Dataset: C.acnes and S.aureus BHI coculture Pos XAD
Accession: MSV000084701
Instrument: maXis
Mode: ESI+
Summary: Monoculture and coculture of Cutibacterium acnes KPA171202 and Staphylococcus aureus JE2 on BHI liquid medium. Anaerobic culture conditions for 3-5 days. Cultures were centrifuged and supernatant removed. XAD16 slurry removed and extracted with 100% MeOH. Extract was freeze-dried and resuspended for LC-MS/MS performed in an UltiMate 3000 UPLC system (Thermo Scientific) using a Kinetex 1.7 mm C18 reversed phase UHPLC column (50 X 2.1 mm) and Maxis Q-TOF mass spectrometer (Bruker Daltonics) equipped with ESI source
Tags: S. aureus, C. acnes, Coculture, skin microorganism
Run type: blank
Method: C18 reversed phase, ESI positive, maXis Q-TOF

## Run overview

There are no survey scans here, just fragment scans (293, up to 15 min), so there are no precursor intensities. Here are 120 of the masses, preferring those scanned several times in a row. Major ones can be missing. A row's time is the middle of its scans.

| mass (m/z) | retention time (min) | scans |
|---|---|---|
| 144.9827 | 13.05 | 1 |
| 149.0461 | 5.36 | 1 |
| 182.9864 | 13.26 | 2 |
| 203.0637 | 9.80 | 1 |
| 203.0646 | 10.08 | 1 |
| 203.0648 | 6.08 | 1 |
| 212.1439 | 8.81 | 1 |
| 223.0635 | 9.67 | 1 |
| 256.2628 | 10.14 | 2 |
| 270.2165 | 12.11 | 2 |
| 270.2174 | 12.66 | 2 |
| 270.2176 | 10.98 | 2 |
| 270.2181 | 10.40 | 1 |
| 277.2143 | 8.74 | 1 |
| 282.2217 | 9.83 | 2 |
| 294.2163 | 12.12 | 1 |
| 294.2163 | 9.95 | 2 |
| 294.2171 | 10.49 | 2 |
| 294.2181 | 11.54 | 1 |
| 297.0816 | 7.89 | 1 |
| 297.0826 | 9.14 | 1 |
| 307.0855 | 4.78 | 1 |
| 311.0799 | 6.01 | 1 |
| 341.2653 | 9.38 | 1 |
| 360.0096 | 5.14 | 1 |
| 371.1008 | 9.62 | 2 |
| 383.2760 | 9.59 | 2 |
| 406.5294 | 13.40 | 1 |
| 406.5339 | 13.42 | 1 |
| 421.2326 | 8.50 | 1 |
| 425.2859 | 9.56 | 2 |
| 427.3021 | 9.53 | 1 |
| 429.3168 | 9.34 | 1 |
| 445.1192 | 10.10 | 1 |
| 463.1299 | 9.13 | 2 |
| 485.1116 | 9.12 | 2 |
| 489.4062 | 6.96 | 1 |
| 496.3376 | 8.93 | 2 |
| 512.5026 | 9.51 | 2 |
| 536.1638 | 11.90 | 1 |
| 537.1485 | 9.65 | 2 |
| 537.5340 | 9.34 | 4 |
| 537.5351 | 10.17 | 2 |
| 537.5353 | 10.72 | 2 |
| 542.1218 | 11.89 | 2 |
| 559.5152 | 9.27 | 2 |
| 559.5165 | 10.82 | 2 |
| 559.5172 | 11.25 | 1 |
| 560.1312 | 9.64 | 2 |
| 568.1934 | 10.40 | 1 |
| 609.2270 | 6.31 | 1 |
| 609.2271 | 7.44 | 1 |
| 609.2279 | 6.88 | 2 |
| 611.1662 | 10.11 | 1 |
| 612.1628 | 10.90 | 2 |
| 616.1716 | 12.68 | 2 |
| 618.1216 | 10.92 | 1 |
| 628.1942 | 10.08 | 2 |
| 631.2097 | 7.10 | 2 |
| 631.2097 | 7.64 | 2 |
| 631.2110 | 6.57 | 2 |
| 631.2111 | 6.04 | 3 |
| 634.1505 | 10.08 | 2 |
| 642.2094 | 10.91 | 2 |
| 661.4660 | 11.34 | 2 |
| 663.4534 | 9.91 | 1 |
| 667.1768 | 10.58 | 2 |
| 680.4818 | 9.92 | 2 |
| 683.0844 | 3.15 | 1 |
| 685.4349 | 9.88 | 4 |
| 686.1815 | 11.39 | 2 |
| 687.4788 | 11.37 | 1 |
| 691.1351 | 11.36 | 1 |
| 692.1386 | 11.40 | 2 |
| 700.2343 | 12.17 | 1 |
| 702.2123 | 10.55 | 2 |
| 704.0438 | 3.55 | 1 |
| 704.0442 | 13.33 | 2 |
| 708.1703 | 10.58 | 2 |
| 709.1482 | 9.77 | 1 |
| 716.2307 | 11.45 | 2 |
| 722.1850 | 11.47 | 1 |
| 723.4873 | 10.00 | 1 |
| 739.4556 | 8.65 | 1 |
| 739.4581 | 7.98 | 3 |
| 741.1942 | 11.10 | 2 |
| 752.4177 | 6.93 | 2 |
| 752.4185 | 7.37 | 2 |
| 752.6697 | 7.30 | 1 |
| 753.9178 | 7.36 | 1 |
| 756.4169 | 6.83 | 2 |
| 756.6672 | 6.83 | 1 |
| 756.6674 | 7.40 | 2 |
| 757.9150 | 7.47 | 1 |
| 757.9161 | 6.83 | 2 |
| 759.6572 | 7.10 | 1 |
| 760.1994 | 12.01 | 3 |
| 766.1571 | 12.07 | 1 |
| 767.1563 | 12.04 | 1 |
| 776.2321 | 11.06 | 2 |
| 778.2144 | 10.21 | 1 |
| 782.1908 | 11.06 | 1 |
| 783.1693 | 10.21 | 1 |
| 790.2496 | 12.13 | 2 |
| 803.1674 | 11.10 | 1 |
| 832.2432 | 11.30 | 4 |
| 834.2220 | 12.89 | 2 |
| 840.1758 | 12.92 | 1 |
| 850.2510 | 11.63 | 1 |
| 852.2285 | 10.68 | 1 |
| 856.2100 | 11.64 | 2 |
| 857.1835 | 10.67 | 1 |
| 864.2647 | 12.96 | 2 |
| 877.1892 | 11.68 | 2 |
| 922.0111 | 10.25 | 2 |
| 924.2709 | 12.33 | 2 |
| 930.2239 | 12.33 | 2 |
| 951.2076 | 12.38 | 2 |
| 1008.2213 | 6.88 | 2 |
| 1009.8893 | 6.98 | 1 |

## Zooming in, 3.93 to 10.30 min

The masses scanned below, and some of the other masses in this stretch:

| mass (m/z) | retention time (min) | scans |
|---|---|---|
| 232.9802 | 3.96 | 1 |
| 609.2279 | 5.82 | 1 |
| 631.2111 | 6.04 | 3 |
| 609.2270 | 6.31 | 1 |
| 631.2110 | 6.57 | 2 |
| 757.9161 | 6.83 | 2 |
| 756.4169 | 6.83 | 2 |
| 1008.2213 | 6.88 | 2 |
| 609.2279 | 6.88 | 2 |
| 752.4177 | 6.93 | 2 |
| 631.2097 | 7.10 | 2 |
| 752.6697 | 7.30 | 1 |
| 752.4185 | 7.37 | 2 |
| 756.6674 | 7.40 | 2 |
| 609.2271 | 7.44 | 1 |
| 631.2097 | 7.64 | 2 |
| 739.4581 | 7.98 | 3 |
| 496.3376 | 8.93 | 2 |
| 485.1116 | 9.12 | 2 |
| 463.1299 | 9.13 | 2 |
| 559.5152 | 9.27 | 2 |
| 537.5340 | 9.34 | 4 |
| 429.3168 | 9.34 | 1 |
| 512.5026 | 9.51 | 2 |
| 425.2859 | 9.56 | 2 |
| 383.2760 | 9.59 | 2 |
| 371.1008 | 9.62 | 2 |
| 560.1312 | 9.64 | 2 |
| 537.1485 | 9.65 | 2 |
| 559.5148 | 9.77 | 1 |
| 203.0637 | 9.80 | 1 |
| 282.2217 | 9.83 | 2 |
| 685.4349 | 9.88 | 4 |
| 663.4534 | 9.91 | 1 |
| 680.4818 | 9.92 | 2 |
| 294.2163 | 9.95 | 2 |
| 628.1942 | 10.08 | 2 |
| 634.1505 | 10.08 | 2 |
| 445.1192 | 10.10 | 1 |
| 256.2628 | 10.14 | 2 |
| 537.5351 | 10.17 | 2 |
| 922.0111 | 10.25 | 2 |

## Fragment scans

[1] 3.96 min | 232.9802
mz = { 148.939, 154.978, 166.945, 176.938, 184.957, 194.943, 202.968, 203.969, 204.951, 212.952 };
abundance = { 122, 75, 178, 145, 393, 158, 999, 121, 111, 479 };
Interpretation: Likely inorganic or metal-containing ion. (p = 0.80)

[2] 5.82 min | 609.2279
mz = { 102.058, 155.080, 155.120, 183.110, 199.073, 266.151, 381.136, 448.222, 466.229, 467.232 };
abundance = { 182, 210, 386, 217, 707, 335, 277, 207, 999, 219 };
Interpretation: Ion C22H38N6O12P+, likely [M+H]+ of C22H37N6O12P; structure open. (p = 0.85)

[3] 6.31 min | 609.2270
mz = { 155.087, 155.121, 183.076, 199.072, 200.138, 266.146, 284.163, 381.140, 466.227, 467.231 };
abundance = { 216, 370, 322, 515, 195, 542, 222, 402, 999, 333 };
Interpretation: Ion C22H38N6O12P+, likely [M+H]+ of C22H37N6O12P; structure open. (p = 0.86).
Assigned peaks:
  200.138 = C9H18N3O2+

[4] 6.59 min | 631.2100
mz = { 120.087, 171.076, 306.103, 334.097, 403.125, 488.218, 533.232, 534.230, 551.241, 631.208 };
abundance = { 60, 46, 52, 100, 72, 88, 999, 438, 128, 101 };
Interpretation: Losses from the precursor: HPO3 to 551.241, H3PO4 to 533.232.

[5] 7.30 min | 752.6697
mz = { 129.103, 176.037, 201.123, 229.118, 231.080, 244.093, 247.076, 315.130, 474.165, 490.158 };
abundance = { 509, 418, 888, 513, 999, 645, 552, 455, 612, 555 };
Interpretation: Small ions: 129.103 C6H13N2O+.

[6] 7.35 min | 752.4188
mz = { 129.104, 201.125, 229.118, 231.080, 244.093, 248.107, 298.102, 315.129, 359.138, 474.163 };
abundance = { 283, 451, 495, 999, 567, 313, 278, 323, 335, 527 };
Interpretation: Formula only (level 4): C42H51F2N9O2, [M+H]+.
Assigned peaks:
  201.125 = C7H14FN6+
  229.118 = C11H13N6+
  359.138 = C15H16FN8O2+

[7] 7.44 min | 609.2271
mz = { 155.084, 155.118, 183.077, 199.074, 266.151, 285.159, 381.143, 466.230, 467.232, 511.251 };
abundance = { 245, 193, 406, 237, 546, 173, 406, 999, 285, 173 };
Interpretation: Losses from the precursor: H3PO4 to 511.251. Small ions: 155.118 C8H15N2O+.

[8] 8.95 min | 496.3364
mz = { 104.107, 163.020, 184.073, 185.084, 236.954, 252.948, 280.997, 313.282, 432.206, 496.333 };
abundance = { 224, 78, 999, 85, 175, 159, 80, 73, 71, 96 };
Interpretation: Fragments are those of a lysophosphatidylcholine. Mass fits LPC 16:0, C24H50NO7P, as [M+H]+.
Assigned peaks:
  104.107 = C5H14NO+
  184.073 = C5H15NO4P+
  496.333 = precursor

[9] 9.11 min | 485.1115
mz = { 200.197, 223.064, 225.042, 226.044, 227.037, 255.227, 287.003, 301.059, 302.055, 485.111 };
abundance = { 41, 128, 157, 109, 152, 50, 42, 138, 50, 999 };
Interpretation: Composition C23H21F3N2NaO3S+; not identified further. This ion alone may not settle the call. (p = 0.90)

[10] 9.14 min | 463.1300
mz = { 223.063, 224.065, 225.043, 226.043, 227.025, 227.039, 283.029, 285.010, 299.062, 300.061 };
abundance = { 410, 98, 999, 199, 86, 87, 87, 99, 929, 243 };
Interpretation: Likely siloxane background ion. (p = 0.92)

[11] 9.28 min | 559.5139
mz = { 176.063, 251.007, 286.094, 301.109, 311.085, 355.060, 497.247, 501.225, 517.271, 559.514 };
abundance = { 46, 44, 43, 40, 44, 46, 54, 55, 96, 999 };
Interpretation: Composition C34H68N2NaO2+; not identified further. This ion alone may not settle the call.

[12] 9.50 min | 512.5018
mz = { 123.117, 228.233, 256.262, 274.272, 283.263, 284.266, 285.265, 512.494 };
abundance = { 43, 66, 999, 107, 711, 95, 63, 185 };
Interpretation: Composition C32H66NO3+; not identified further. (p = 0.94). Class: Fatty Acyls.
Assigned peaks:
  123.117 = C9H15+
  228.233 = C14H30NO+
  256.262 = C16H34NO+
  274.272 = C16H36NO2+
  283.263 = C18H35O2+

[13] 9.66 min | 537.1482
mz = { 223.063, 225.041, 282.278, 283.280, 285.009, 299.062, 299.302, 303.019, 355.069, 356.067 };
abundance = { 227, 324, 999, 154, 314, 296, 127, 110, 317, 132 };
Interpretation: Likely siloxane background ion. A better scan would help confirm this. (p = 0.93)

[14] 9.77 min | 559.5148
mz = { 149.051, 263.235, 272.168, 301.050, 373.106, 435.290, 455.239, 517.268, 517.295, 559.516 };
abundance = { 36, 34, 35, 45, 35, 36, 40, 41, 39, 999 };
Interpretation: Composition C34H68N2NaO2+; not identified further. This ion alone may not settle the call.

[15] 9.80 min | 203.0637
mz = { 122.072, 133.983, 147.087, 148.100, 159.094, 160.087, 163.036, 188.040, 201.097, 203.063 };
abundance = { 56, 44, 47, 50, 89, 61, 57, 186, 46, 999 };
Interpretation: Composition C11H11N2S+; not identified further. A better scan would help confirm this.

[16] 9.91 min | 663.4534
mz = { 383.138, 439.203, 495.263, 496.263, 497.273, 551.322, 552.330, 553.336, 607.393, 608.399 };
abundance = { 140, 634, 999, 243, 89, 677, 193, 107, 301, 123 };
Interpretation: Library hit: Tris(2,4-di-tert-butylphenyl)phosphate; C42H63O4P; [M+H]+; C(C)(C)(C)c1cc(C(C)(C)C)ccc1OP(=O)(Oc1ccc(C(C)(C)C)cc1C(C)(C)C)Oc1ccc(C(C)(C)C)cc1C(C)(C)C. Belongs to Organic acids and derivatives > Organic phosphoric acids and derivatives.
Assigned peaks:
  383.138 = C22H24O4P+
  439.203 = C26H32O4P+
  495.263 = C30H40O4P+ (C12H24 lost)
  607.393 = C38H56O4P+ (C4H8 lost)
  608.399 = C38H57O4P+•

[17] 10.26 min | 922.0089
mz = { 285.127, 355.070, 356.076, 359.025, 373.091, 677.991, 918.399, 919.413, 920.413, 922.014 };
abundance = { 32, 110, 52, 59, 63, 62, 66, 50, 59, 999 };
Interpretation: Likely siloxane background ion. A better scan would help confirm this. (p = 0.93)

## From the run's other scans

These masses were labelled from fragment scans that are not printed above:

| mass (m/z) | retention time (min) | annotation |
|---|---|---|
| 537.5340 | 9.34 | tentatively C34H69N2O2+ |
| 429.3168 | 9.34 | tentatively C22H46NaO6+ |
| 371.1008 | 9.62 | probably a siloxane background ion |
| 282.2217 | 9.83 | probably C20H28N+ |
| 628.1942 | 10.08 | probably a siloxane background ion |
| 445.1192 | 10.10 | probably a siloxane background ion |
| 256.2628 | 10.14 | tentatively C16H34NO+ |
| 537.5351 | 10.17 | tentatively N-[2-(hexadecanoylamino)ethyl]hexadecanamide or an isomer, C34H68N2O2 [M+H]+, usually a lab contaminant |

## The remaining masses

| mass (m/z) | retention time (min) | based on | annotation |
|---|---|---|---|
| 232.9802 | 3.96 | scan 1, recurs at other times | probably an inorganic or metal-containing ion (perhaps background, or a peak's tail) |
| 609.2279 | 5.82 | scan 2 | probably C22H37N6O12P [M+H]+ |
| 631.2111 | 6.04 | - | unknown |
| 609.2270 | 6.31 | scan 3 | probably C22H37N6O12P [M+H]+ |
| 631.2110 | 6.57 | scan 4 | unknown |
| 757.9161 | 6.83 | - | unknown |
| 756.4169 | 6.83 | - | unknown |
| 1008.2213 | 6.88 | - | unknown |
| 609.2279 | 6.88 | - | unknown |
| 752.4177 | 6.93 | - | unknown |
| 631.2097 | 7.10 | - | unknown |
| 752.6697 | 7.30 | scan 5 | unknown |
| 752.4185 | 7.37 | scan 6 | probably C42H51F2N9O2 [M+H]+ |
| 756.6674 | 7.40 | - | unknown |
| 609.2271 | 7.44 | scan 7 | unknown |
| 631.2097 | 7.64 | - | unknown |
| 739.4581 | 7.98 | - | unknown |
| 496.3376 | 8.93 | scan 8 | LPC 16:0, C24H50NO7P [M+H]+ |
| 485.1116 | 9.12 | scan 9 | probably C23H21F3N2NaO3S+ |
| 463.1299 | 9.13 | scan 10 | probably a siloxane background ion |
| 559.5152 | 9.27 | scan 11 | probably C34H68N2NaO2+ |
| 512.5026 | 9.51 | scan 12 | C32H66NO3+ |
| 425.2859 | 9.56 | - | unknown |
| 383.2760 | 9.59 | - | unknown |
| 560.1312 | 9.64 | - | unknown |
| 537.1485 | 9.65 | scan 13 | probably a siloxane background ion |
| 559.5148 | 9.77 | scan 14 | probably C34H68N2NaO2+ |
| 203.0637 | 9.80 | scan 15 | probably C11H11N2S+ |
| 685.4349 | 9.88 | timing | probably [M+Na]+ of the molecule that gives 663.4534 (putatively Tris(2,4-di-tert-butylphenyl)phosphate), usually a lab contaminant |
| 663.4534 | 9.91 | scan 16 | putatively Tris(2,4-di-tert-butylphenyl)phosphate, C42H63O4P [M+H]+, usually a lab contaminant |
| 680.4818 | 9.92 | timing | probably [M+NH4]+ of the molecule that gives 663.4534 (putatively Tris(2,4-di-tert-butylphenyl)phosphate), usually a lab contaminant |
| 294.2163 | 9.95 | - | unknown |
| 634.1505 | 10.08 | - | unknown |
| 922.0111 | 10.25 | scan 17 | probably a siloxane background ion |

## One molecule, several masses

- At 9.91 min, 3 masses probably come from one molecule, putatively Tris(2,4-di-tert-butylphenyl)phosphate (C42H63O4P), usually a lab contaminant: 663.4534 [M+H]+, 685.4349 [M+Na]+ and 680.4818 [M+NH4]+.